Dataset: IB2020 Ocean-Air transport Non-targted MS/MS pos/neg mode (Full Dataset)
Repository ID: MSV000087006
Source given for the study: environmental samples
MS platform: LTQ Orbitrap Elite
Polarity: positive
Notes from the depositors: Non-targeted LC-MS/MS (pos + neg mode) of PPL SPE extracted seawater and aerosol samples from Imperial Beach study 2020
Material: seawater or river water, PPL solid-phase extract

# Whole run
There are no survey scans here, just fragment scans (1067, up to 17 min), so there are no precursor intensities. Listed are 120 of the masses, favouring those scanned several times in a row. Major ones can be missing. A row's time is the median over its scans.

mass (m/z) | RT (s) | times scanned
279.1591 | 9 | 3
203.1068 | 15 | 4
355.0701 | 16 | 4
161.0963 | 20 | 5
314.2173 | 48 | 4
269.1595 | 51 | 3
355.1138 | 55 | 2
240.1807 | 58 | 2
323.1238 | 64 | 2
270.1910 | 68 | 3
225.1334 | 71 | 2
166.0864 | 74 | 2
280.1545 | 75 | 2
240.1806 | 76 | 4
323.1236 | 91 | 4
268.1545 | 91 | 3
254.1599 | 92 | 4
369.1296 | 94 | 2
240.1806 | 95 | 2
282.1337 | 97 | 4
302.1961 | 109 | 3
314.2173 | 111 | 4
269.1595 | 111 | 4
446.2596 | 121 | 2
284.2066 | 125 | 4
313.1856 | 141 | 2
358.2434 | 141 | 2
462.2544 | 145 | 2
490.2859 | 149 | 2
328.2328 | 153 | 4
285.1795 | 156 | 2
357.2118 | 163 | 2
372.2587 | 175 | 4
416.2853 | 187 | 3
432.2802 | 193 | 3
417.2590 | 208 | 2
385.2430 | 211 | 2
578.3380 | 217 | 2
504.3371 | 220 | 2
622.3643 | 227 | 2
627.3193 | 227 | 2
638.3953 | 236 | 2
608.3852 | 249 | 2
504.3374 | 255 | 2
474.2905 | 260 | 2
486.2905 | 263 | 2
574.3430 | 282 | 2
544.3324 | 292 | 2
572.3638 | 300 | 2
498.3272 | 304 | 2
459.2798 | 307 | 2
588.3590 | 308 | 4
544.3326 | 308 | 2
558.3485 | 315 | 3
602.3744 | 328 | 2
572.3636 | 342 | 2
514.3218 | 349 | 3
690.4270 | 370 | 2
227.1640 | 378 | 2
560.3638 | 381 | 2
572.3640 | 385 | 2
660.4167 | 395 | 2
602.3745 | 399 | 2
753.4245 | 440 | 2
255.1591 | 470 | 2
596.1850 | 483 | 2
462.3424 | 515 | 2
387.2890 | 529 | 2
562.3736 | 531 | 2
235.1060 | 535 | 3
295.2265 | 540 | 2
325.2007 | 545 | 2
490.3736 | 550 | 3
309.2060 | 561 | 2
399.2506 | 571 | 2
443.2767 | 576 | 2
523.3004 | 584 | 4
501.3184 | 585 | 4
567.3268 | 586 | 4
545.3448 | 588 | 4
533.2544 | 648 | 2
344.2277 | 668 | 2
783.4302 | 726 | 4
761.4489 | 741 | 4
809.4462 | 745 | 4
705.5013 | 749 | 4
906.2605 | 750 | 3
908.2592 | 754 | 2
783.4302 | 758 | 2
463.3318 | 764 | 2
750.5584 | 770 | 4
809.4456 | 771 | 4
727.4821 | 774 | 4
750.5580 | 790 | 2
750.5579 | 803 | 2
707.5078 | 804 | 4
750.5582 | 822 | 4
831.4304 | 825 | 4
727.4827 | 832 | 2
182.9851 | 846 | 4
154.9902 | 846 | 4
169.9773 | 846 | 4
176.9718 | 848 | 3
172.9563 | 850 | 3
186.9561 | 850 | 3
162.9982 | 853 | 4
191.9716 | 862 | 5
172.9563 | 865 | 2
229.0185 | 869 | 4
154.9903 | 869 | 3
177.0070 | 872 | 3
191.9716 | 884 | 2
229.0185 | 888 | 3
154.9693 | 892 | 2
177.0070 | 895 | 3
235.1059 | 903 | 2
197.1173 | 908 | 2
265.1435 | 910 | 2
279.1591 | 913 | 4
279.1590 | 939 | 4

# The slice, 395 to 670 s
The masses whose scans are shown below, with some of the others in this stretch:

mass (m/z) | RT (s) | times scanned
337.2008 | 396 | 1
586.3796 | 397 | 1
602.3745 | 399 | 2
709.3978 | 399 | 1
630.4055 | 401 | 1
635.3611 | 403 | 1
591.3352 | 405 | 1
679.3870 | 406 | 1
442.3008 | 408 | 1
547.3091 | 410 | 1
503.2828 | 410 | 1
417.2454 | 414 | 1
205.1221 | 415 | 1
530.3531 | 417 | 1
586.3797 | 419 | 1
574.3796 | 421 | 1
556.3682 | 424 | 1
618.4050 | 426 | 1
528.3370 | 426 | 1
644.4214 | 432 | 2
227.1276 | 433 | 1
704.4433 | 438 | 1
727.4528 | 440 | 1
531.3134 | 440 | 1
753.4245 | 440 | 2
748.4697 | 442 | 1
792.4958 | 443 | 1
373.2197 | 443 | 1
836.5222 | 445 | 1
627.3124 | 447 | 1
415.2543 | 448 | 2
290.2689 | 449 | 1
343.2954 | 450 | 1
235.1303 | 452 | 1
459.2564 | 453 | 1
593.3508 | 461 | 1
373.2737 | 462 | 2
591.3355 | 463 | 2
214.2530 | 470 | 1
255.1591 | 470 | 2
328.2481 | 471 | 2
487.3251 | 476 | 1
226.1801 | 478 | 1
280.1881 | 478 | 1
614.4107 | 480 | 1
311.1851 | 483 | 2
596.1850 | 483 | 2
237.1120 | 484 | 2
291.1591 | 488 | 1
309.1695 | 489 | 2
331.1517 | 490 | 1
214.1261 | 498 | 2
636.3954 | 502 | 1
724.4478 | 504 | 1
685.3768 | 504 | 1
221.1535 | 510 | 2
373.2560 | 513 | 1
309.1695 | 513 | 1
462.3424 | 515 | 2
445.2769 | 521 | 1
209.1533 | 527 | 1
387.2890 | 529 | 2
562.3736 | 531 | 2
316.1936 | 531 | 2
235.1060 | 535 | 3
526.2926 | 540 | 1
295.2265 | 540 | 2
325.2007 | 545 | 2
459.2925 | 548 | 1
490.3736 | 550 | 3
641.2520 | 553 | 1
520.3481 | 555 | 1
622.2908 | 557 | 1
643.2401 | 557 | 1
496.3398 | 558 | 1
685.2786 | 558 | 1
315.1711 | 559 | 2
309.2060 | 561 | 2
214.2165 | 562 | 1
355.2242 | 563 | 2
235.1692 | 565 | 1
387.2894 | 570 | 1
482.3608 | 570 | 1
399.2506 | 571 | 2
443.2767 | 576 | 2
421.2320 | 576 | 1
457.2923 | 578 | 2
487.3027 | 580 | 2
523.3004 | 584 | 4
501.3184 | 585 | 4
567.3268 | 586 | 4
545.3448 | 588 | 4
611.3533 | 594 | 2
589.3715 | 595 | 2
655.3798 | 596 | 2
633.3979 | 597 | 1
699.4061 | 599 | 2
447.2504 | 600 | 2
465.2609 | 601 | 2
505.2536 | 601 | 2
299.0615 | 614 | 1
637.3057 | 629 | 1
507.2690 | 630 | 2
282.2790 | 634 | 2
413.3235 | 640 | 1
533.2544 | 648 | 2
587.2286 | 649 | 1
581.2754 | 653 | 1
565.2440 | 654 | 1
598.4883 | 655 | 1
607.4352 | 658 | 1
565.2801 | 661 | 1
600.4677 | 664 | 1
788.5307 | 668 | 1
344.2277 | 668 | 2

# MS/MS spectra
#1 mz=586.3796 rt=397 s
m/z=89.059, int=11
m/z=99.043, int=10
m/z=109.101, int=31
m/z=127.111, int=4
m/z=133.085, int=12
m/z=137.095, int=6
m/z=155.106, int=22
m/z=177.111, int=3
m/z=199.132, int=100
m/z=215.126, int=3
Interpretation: Likely formula C27H52O12 ([M+NH4]+, ion C27H56NO12+). A better scan would help confirm this. (p = 0.89).
Peak assignments:
199.132: C11H19O3+
155.106: C9H15O2+
137.095: C9H13O+
127.111: C8H15O+
109.101: C8H13+
99.043: C5H7O2+
89.059: C4H9O2+

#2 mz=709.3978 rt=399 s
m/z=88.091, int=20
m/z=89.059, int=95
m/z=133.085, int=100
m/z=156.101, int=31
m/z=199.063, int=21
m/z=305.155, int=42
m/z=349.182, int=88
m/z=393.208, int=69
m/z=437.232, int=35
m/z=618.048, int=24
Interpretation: Likely formula C32H62O15 ([M+Na]+, ion C32H62NaO15+). This ion alone may not settle the call. (p = 0.87).
Peak assignments:
393.208: C16H34NaO9+
349.182: C14H30NaO8+
305.155: C12H26NaO7+
89.059: C4H9O2+

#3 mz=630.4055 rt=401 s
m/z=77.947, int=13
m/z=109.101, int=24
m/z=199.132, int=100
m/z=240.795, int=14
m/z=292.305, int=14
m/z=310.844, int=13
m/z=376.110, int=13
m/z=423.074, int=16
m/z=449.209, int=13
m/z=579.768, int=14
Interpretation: Likely formula C29H56O13 ([M+NH4]+, ion C29H60NO13+). A better scan would help confirm this. (p = 0.89).
Peak assignments:
199.132: C11H19O3+
109.101: C8H13+

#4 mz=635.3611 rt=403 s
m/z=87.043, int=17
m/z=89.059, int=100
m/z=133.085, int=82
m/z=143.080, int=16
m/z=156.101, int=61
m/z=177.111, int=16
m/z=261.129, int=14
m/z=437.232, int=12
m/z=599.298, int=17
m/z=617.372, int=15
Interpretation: Elutes with scan 3, and the two masses fit one molecule, C29H56O13, as [M+NH4]+ there and [M+Na]+ here. So this ion is probably C29H56NaO13+.
Peak assignments:
177.111: C8H17O4+
89.059: C4H9O2+
87.043: C4H7O2+

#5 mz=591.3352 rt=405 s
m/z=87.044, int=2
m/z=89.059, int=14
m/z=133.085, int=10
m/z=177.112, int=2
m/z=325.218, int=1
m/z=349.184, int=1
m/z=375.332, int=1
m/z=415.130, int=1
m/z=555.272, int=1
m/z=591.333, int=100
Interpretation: Ion formula probably C27H52NaO12+. This ion alone may not settle the call. (p = 0.70).
Peak assignments:
591.333: C27H52NaO12+ precursor
349.184: C16H29O8+
177.112: C8H17O4+
89.059: C4H9O2+
87.044: C4H7O2+

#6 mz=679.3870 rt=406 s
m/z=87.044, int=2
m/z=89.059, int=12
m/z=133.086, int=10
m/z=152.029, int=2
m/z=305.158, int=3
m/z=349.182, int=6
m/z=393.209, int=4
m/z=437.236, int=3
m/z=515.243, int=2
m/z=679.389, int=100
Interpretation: By mass alone: 89.059 C4H9O2+, 87.044 C4H7O2+. Possible markers: 89.059 (polyethylene glycol unit).

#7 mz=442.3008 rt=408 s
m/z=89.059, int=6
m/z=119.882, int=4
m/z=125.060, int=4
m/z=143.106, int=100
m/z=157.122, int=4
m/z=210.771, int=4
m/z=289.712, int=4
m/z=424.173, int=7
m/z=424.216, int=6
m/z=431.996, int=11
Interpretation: Formula candidates: C20H44NO9+ 0.32. By mass alone: 143.106 C8H15O2+, 89.059 C4H9O2+.

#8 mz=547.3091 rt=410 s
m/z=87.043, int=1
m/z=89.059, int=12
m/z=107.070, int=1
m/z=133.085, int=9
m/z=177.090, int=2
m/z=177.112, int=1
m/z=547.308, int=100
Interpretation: Likely formula C25H48O11 ([M+Na]+, ion C25H48NaO11+). This ion alone may not settle the call. (p = 0.77).
Peak assignments:
547.308: C25H48NaO11+ precursor
177.112: C8H17O4+
177.090: C11H13O2+
107.070: C4H11O3+
89.059: C4H9O2+
87.043: C4H7O2+

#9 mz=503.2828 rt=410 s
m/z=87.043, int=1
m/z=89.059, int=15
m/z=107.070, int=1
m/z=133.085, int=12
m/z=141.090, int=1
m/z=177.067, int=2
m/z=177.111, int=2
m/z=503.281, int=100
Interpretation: Likely formula C23H44O10 ([M+Na]+, ion C23H44NaO10+). This ion alone may not settle the call. (p = 0.77).
Peak assignments:
503.281: C23H44NaO10+ precursor
177.111: C8H17O4+
141.090: C8H13O2+
107.070: C4H11O3+
89.059: C4H9O2+
87.043: C4H7O2+

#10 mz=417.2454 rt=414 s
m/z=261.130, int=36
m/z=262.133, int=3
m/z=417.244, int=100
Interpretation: Likely formula C19H38O8 ([M+Na]+, ion C19H38NaO8+). (p = 0.90).
Peak assignments:
417.244: C19H38NaO8+ precursor
261.130: C10H22NaO6+

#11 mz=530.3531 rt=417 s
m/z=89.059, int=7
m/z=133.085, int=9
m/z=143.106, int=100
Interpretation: Tentatively CCCCCC(=O)OCCOCCOCCOCCOCCOCCOCCOCCOCCO (C24H48O11, [M+NH4]+). (p = 0.67).
Peak assignments:
143.106: C8H15O2+
89.059: C4H9O2+
Possible structures for C24H48O11 [M+NH4]+ (probability):
CCCCCC(=O)OCCOCCOCCOCCOCCOCCOCCOCCOCCO (0.67)
not listed (0.33)

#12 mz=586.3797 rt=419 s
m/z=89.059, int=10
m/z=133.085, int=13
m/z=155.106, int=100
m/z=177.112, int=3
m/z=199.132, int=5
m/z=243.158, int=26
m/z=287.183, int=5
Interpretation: Likely formula C27H52O12 ([M+NH4]+, ion C27H56NO12+). A better scan would help confirm this. (p = 0.88).
Peak assignments:
287.183: C15H27O5+
243.158: C13H23O4+
199.132: C11H19O3+
155.106: C9H15O2+
89.059: C4H9O2+
Possible structures for C27H52O12 [M+NH4]+ (probability):
O=C(CCCCCCCCCC(=O)OCCOCCOCCOCCO)OCCOCCOCCOCCO (in silico) (0.13)
not listed (0.87)

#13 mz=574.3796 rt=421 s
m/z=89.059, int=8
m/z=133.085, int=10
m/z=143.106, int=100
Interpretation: Likely CCCCCC(=O)OCCOCCOCCOCCOCCOCCOCCOCCOCCOCCO (C26H52O12, [M+NH4]+). (p = 0.73).
Peak assignments:
143.106: C8H15O2+ (*CCOC(=O)CCCCC)
89.059: C4H9O2+ (*CCOCCO)
Possible structures for C26H52O12 [M+NH4]+ (probability):
CCCCCC(=O)OCCOCCOCCOCCOCCOCCOCCOCCOCCOCCO (0.73)
not listed (0.27)

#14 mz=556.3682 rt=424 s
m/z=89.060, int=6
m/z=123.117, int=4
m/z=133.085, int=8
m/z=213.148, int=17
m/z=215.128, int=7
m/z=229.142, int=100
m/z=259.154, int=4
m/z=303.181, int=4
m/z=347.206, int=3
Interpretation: Composition C26H54NO11+; not identified further. (p = 0.96).
Peak assignments:
229.142: C12H21O4+
215.128: C11H19O4+
213.148: C12H21O3+
89.060: C4H9O2+

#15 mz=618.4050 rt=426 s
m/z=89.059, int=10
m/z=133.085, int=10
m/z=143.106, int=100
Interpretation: Likely CCCCCC(=O)OCCOCCOCCOCCOCCOCCOCCOCCOCCOCCOCCO (C28H56O13, [M+NH4]+). (p = 0.71).
Peak assignments:
143.106: C8H15O2+ (*CCOC(=O)CCCCC)
89.059: C4H9O2+ (*CCOCCO)
Possible structures for C28H56O13 [M+NH4]+ (probability):
CCCCCC(=O)OCCOCCOCCOCCOCCOCCOCCOCCOCCOCCOCCO (0.71)
CCC(C)(C)C(=O)OCCOCCOCCOCCOCCOCCOCCOCCOCCOCCOCCO (0.03)
not listed (0.26)

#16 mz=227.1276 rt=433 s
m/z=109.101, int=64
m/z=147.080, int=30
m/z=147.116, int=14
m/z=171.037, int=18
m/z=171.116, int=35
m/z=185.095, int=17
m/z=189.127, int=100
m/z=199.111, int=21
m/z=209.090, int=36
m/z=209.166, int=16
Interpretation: Composition C12H19O4+; not identified further. A better scan would help confirm this.

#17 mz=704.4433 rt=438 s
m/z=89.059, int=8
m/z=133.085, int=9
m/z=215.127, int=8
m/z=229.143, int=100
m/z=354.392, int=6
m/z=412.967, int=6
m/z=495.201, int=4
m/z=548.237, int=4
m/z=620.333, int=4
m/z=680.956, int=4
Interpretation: Ion formula probably C32H66NO15+. This ion alone may not settle the call. (p = 0.67).
Peak assignments:
229.143: C12H21O4+
215.127: C11H19O4+
89.059: C4H9O2+

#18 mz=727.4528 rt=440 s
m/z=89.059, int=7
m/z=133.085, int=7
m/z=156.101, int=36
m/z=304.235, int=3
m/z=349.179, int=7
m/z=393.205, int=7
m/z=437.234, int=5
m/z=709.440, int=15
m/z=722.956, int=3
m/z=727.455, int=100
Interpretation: Mass differences fit H2O to 709.440. By mass alone: 156.101 C8H14NO2+, 89.059 C4H9O2+. Possible markers: 89.059 (polyethylene glycol unit).

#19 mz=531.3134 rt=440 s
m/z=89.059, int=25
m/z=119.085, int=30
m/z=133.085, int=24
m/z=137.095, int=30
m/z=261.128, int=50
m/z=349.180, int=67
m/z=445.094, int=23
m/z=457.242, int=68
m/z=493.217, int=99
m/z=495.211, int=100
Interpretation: By mass alone: 137.095 C9H13O+, 119.085 C9H11+, 89.059 C4H9O2+. Possible markers: 89.059 (polyethylene glycol unit).

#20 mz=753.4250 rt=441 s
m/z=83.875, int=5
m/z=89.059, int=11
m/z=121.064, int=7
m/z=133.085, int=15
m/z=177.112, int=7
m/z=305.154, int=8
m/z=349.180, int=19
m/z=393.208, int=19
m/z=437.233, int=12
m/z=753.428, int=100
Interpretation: By mass alone: 121.064 C8H9O+, 89.059 C4H9O2+. Possible markers: 89.059 (polyethylene glycol unit).

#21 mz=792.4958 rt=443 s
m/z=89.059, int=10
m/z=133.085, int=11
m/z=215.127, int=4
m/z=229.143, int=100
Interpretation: Likely formula C36H70O17 ([M+NH4]+, ion C36H74NO17+). (p = 0.78).
Peak assignments:
229.143: C12H21O4+
89.059: C4H9O2+

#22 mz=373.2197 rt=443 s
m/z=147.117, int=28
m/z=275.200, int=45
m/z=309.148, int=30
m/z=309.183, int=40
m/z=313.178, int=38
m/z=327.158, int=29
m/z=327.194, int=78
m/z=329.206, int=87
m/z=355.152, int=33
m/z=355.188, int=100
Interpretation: By mass alone: 147.117 C11H15+.

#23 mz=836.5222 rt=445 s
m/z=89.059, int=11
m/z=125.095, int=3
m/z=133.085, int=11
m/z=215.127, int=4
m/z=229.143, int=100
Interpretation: Likely formula C38H74O18 ([M+NH4]+, ion C38H78NO18+). (p = 0.80).
Peak assignments:
229.143: C12H21O4+
89.059: C4H9O2+
Possible structures for C38H74O18 [M+NH4]+ (probability):
COC(=O)CCCCCCCC(=O)OCCOCCOCCOCCOCCOCCOCCOCCOCCOCCOCCOCCOCCOCCO (in silico) (0.14)
O=C(O)CCCCCCCCC(=O)OCCOCCOCCOCCOCCOCCOCCOCCOCCOCCOCCOCCOCCOCCO (in silico) (0.04)
not listed (0.82)

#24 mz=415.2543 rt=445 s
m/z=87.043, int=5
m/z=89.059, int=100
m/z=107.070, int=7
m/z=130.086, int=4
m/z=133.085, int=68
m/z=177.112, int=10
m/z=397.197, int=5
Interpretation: Tentatively Nonaethylene glycol, OCCOCCOCCOCCOCCOCCOCCOCCOCCO (C18H38O10, [M+H]+). (p = 0.57).
Peak assignments:
177.112: C8H17O4+
107.070: C4H11O3+
89.059: C4H9O2+
87.043: C4H7O2+
Possible structures for C18H38O10 [M+H]+ (probability):
Nonaethylene glycol, OCCOCCOCCOCCOCCOCCOCCOCCOCCO (0.57)
not listed (0.43)

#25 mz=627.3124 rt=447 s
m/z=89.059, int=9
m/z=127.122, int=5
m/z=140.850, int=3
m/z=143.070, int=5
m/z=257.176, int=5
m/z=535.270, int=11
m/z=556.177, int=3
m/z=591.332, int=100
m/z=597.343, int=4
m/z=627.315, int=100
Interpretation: Mass differences fit HCl to 591.332. By mass alone: 89.059 C4H9O2+.

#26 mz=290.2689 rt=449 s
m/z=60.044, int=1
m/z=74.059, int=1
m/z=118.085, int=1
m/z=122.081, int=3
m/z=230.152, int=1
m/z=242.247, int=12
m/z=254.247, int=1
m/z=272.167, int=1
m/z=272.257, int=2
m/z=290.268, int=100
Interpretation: Tentatively N,N-bis(2-hydroxyethyl)dodecan-1-amine oxide, CCCCCCCCCCCC[N+]([O-])(CCO)CCO or a related isomer (C16H35NO3, [M+H]+). (p = 0.65).
Peak assignments:
290.268: C16H36NO3+ precursor
272.257: C16H34NO2+
254.247: C16H32NO+
242.247: C15H32NO+
122.081: C4H12NO3+
118.085: C5H12NO2+
74.059: C3H8NO+
60.044: C2H6NO+

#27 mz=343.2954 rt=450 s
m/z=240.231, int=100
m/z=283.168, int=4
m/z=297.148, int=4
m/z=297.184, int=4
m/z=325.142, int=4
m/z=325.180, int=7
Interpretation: Composition C19H39N2O3+; not identified further. A better scan would help confirm this. (p = 0.98).
Peak assignments:
240.231: C15H30NO+

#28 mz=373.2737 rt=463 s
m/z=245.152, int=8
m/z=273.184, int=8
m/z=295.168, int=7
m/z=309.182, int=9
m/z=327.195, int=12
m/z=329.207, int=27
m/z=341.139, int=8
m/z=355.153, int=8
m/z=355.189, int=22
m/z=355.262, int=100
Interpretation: Likely formula C24H36O3 ([M+H]+, ion C24H37O3+). (p = 0.90).
Peak assignments:
355.262: C24H35O2+
273.184: C18H25O2+
245.152: C16H21O2+

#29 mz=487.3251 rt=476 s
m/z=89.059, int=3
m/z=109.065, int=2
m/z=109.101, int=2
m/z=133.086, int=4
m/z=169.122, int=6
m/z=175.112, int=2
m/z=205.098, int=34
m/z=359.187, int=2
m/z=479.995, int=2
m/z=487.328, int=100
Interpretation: By mass alone: 169.122 C10H17O2+, 109.101 C8H13+, 109.065 C7H9O+, 89.059 C4H9O2+.

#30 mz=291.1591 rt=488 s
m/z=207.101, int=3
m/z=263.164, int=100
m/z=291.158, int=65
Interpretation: Composition C17H23O4+; not identified further. (p = 0.99).
Peak assignments:
291.158: C17H23O4+ precursor
263.164: C16H23O3+

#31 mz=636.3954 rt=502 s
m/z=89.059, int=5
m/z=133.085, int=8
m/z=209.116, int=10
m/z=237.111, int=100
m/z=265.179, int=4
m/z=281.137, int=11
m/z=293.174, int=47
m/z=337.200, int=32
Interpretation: Formula candidates: C31H58NO12+ 0.83. Under C31H58NO12+: assigned product ions: 337.200 C19H29O5+, 293.174 C17H25O4+, 281.137 C15H21O5+, 237.111 C13H17O4+, 209.116 C12H17O3+, 89.059 C4H9O2+.

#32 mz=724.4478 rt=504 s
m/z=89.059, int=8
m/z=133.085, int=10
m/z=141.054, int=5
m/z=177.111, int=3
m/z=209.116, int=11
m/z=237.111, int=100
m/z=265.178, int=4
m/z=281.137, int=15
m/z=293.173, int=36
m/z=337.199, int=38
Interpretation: Formula candidates: C35H66NO14+ 0.75. Top candidate: [M+NH4]+ of C35H62O14. Under C35H66NO14+: peaks explained: 337.199 C19H29O5+, 293.173 C17H25O4+, 281.137 C15H21O5+, 237.111 C13H17O4+, 209.116 C12H17O3+, 141.054 C7H9O3+, 89.059 C4H9O2+.

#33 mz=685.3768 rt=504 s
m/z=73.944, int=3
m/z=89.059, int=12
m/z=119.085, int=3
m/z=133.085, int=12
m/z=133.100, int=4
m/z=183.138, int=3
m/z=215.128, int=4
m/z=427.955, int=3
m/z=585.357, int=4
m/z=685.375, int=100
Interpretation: By mass alone: 119.085 C9H11+, 89.059 C4H9O2+. Possible markers: 89.059 (polyethylene glycol unit).

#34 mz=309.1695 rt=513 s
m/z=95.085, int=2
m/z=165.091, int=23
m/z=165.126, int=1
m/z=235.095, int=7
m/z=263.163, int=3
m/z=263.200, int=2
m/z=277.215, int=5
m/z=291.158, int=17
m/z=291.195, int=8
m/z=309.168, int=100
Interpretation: Likely formula C17H24O5 ([M+H]+, ion C17H25O5+). (p = 0.83).
Peak assignments:
309.168: C17H25O5+ precursor
291.158: C17H23O4+
263.163: C16H23O3+
235.095: C13H15O4+
165.126: C11H17O+
165.091: C10H13O2+
95.085: C7H11+

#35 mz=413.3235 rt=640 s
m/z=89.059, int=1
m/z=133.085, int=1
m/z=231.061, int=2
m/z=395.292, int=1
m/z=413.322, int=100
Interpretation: Composition C22H46NaO5+; not identified further. This ion alone may not settle the call.

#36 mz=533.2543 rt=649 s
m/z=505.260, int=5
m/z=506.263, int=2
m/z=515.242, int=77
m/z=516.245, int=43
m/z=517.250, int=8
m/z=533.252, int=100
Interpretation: Ion formula probably C33H33N4O3+. (p = 0.60).
Peak assignments:
533.252: C33H33N4O3+ precursor
515.242: C33H31N4O2+

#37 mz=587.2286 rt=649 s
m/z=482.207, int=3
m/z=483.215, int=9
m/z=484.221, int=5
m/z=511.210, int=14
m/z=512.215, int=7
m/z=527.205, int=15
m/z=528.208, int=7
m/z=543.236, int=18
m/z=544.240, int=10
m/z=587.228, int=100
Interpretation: Ion formula probably C35H31N4O5+. A better scan would help confirm this. (p = 0.73).
Peak assignments:
587.228: C35H31N4O5+ precursor
543.236: C34H31N4O3+
527.205: C33H27N4O3+
511.210: C33H27N4O2+
Possible structures for C35H30N4O5 [M+H]+ (probability):
C=CC1=C(C)c2cc3[nH]c(c(C=CC(=O)O)c3C)c3c4nc(cc5[nH]c(cc1n2)c(C)c5C=C)C(C)=C4C(=O)C3C(=O)OC (0.27)
not listed (0.73)

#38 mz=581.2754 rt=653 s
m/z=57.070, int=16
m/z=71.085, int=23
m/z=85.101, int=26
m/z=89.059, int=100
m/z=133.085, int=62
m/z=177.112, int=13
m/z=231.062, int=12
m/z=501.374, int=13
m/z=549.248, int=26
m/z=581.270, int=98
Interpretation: Likely formula C34H36N4O5 ([M+H]+, ion C34H37N4O5+). A better scan would help confirm this. (p = 0.89).
Peak assignments:
581.270: C34H37N4O5+ precursor
549.248: C33H33N4O4+
231.062: C11H9N3O3+•
85.101: C6H13+
71.085: C5H11+
57.070: C4H9+
Possible structures for C34H36N4O5 [M+H]+ (probability):
C=CC1=C(C)c2cc3nc(c4c5[nH]c(cc6[nH]c(cc1n2)C(C)C6CC)c(C)c5C(=O)OC4=O)C(CCC(=O)OC)C3C (0.26)
not listed (0.74)

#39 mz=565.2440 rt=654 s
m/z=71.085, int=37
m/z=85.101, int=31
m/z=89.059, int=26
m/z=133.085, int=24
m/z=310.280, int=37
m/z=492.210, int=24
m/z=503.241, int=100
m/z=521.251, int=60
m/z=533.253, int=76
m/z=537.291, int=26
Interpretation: Mass differences fit CO2 to 521.251. By mass alone: 89.059 C4H9O2+, 85.101 C6H13+, 71.085 C5H11+. Possible markers: 89.059 (polyethylene glycol unit).

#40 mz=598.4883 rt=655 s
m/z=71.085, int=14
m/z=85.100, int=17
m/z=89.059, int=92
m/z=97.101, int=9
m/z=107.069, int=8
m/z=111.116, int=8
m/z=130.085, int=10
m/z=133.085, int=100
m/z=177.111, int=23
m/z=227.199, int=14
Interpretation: Tentatively CCCCCCCCCCCCCCCOCCOCCOCCOCCOCCOCCOCCOCCO or a related isomer (C31H64O9, [M+NH4]+). (p = 0.60). Class: Organooxygen compounds.
Peak assignments:
227.199: C14H27O2+
111.116: C8H15+
107.069: C4H11O3+
97.101: C7H13+
85.100: C6H13+
71.085: C5H11+

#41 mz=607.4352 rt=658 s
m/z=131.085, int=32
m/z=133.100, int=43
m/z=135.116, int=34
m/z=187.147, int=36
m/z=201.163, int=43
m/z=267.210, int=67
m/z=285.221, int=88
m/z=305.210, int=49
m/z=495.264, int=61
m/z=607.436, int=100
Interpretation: Ion formula probably C39H59O5+.
Peak assignments:
607.436: C39H59O5+ precursor
305.210: C19H29O3+
285.221: C20H29O+
267.210: C20H27+
201.163: C15H21+
187.147: C14H19+
135.116: C10H15+
131.085: C10H11+

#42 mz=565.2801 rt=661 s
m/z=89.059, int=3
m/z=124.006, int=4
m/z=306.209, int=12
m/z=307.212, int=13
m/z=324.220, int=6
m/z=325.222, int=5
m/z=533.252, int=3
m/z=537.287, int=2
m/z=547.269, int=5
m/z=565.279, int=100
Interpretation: Ion formula probably C34H37N4O4+.

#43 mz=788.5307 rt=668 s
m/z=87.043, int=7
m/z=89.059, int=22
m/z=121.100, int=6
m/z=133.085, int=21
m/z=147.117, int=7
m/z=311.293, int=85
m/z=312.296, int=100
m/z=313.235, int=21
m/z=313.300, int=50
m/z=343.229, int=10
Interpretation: By mass alone: 121.100 C9H13+, 89.059 C4H9O2+, 87.043 C4H7O2+. Possible markers: 89.059 (polyethylene glycol unit).

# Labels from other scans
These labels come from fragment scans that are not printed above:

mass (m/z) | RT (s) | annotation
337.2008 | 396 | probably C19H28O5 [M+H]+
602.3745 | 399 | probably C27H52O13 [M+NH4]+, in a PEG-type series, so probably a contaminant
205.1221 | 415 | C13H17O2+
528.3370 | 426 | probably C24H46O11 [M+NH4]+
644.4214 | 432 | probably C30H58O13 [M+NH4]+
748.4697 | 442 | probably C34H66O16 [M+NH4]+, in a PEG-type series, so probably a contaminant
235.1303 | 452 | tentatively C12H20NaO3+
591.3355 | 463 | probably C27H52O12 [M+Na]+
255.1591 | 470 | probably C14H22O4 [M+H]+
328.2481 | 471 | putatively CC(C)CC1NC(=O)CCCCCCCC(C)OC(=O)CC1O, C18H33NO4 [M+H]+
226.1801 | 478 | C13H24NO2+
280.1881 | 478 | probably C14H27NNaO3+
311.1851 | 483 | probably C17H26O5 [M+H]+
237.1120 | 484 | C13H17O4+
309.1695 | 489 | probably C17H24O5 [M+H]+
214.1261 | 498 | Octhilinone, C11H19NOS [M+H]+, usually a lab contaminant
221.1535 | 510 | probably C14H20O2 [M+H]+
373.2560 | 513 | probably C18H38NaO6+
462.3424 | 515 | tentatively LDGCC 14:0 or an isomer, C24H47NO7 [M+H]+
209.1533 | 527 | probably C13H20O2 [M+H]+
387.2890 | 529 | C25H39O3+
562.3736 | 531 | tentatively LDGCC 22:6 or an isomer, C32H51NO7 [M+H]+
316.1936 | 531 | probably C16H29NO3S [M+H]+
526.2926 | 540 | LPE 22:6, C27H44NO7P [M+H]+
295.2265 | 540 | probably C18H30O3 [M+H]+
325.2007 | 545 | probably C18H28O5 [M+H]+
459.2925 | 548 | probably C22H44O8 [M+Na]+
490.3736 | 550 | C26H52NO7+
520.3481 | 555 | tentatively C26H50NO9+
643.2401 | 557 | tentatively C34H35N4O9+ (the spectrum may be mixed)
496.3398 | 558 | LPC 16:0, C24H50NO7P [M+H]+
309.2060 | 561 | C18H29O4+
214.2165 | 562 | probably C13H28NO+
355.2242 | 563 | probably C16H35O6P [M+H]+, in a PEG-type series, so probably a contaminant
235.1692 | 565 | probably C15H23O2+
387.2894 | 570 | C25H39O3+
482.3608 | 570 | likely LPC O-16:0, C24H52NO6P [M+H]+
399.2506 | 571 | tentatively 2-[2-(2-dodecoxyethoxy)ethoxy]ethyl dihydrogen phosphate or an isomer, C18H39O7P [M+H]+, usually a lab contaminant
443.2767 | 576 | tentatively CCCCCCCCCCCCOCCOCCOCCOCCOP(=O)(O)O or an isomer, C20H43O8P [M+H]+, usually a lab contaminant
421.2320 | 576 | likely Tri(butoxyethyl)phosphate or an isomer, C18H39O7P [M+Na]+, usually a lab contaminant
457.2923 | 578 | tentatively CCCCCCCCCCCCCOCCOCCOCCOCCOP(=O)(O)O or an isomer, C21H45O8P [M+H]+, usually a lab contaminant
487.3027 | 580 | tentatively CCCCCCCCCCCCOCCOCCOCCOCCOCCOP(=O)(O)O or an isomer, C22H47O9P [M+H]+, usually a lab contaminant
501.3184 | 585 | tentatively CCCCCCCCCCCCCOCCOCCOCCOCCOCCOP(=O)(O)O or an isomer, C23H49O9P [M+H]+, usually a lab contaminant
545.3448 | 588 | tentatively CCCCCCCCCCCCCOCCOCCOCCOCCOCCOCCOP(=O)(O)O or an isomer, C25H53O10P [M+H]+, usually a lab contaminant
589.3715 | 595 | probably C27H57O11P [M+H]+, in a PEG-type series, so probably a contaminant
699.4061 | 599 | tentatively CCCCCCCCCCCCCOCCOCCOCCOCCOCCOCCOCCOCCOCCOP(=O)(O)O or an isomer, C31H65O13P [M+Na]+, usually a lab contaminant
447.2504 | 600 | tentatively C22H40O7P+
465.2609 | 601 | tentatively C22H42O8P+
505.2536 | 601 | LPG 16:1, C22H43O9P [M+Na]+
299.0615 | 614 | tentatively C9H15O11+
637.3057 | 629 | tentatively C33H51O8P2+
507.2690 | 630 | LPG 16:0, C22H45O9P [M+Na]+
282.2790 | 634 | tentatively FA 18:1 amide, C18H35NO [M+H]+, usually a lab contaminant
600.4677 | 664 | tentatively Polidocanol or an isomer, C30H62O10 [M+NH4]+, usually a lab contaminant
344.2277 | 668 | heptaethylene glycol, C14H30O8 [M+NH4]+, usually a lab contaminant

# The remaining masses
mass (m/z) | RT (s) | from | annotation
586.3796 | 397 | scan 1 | probably C27H52O12 [M+NH4]+
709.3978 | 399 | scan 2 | probably C32H62O15 [M+Na]+
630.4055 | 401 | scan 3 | probably C29H56O13 [M+NH4]+
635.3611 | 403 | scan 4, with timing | probably [M+Na]+ of the molecule that gives 630.4055 (C29H56O13)
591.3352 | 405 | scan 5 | tentatively C27H52NaO12+, in a PEG-type series, so probably a contaminant
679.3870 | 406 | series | likely a PEG-type polymer or detergent, in a series with steps of C2H4O
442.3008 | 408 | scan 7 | unlabelled
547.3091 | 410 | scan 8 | probably C25H48O11 [M+Na]+, in a PEG-type series, so probably a contaminant
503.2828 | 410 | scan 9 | probably C23H44O10 [M+Na]+, in a PEG-type series, so probably a contaminant
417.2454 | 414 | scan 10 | probably C19H38O8 [M+Na]+
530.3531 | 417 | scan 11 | tentatively CCCCCC(=O)OCCOCCOCCOCCOCCOCCOCCOCCOCCO, C24H48O11 [M+NH4]+, usually a lab contaminant
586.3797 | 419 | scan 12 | probably C27H52O12 [M+NH4]+
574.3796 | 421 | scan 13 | likely CCCCCC(=O)OCCOCCOCCOCCOCCOCCOCCOCCOCCOCCO, C26H52O12 [M+NH4]+, usually a lab contaminant
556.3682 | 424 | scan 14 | C26H54NO11+
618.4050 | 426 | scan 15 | likely CCCCCC(=O)OCCOCCOCCOCCOCCOCCOCCOCCOCCOCCOCCO, C28H56O13 [M+NH4]+, usually a lab contaminant
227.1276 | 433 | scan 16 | probably C12H19O4+
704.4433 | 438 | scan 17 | tentatively C32H66NO15+, in a PEG-type series, so probably a contaminant
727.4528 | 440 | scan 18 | unlabelled
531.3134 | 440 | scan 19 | unlabelled
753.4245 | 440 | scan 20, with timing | probably [M+Na]+ of the molecule that gives 748.4697 (C34H66O16), in a PEG-type series, so probably a contaminant
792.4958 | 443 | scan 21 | probably C36H70O17 [M+NH4]+, in a PEG-type series, so probably a contaminant
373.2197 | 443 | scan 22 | unlabelled
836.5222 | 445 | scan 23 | probably C38H74O18 [M+NH4]+, in a PEG-type series, so probably a contaminant
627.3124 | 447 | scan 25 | unlabelled
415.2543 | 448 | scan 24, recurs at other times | tentatively Nonaethylene glycol, C18H38O10 [M+H]+, usually a lab contaminant (perhaps background, or a peak's tail)
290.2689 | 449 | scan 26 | tentatively N,N-bis(2-hydroxyethyl)dodecan-1-amine oxide or an isomer, C16H35NO3 [M+H]+, usually a lab contaminant
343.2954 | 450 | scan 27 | probably C19H39N2O3+
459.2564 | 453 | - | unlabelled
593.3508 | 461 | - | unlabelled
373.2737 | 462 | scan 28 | probably C24H36O3 [M+H]+
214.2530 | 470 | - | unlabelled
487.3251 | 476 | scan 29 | unlabelled
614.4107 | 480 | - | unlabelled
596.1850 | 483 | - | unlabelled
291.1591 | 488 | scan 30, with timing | probably [M+H-H2O]+ of the molecule that gives 309.1695 (C17H24O5)
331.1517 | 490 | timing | probably [M+Na]+ of the molecule that gives 309.1695 (C17H24O5)
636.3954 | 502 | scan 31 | unlabelled
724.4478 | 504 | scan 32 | unlabelled
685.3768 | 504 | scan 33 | unlabelled
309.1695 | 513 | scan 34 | probably C17H24O5 [M+H]+
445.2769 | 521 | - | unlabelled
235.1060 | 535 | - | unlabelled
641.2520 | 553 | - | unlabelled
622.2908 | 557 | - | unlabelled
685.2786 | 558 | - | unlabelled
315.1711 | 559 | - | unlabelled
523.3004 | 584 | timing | probably [M+Na]+ of the molecule that gives 501.3184 (tentatively CCCCCCCCCCCCCOCCOCCOCCOCCOCCOP(=O)(O)O or an isomer), usually a lab contaminant
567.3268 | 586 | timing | probably [M+Na]+ of the molecule that gives 545.3448 (tentatively CCCCCCCCCCCCCOCCOCCOCCOCCOCCOCCOP(=O)(O)O or an isomer), usually a lab contaminant
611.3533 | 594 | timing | probably [M+Na]+ of the molecule that gives 589.3715 (C27H57O11P), in a PEG-type series, so probably a contaminant
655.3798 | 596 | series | likely a PEG-type polymer or detergent, in a series with steps of C2H4O
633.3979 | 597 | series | likely a PEG-type polymer or detergent, in a series with steps of C2H4O
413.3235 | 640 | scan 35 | probably C22H46NaO5+
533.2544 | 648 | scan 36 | tentatively C33H33N4O3+
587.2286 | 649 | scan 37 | tentatively C35H31N4O5+
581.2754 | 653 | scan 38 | probably C34H36N4O5 [M+H]+
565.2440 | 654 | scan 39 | unlabelled
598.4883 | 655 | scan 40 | tentatively CCCCCCCCCCCCCCCOCCOCCOCCOCCOCCOCCOCCOCCO or an isomer, C31H64O9 [M+NH4]+, usually a lab contaminant
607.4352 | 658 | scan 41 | tentatively C39H59O5+
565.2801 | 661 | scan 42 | tentatively C34H37N4O4+
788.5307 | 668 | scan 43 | unlabelled

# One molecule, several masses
- At 401 s, 2 masses probably come from one molecule, C29H56O13: 630.4055 [M+NH4]+ and 635.3611 [M+Na]+.
- At 442 s, 2 masses probably come from one molecule, C34H66O16, in a PEG-type series, so probably a contaminant: 748.4697 [M+NH4]+ and 753.4245 [M+Na]+.
- At 489 s, 3 masses probably come from one molecule, C17H24O5: 309.1695 [M+H]+, 331.1517 [M+Na]+ and 291.1591 [M+H-H2O]+.
- At 585 s, 2 masses probably come from one molecule, tentatively CCCCCCCCCCCCCOCCOCCOCCOCCOCCOP(=O)(O)O or an isomer (C23H49O9P), usually a lab contaminant: 501.3184 [M+H]+ and 523.3004 [M+Na]+.
- At 588 s, 2 masses probably come from one molecule, tentatively CCCCCCCCCCCCCOCCOCCOCCOCCOCCOCCOP(=O)(O)O or an isomer (C25H53O10P), usually a lab contaminant: 545.3448 [M+H]+ and 567.3268 [M+Na]+.
- At 595 s, 2 masses probably come from one molecule, C27H57O11P, in a PEG-type series, so probably a contaminant: 589.3715 [M+H]+ and 611.3533 [M+Na]+.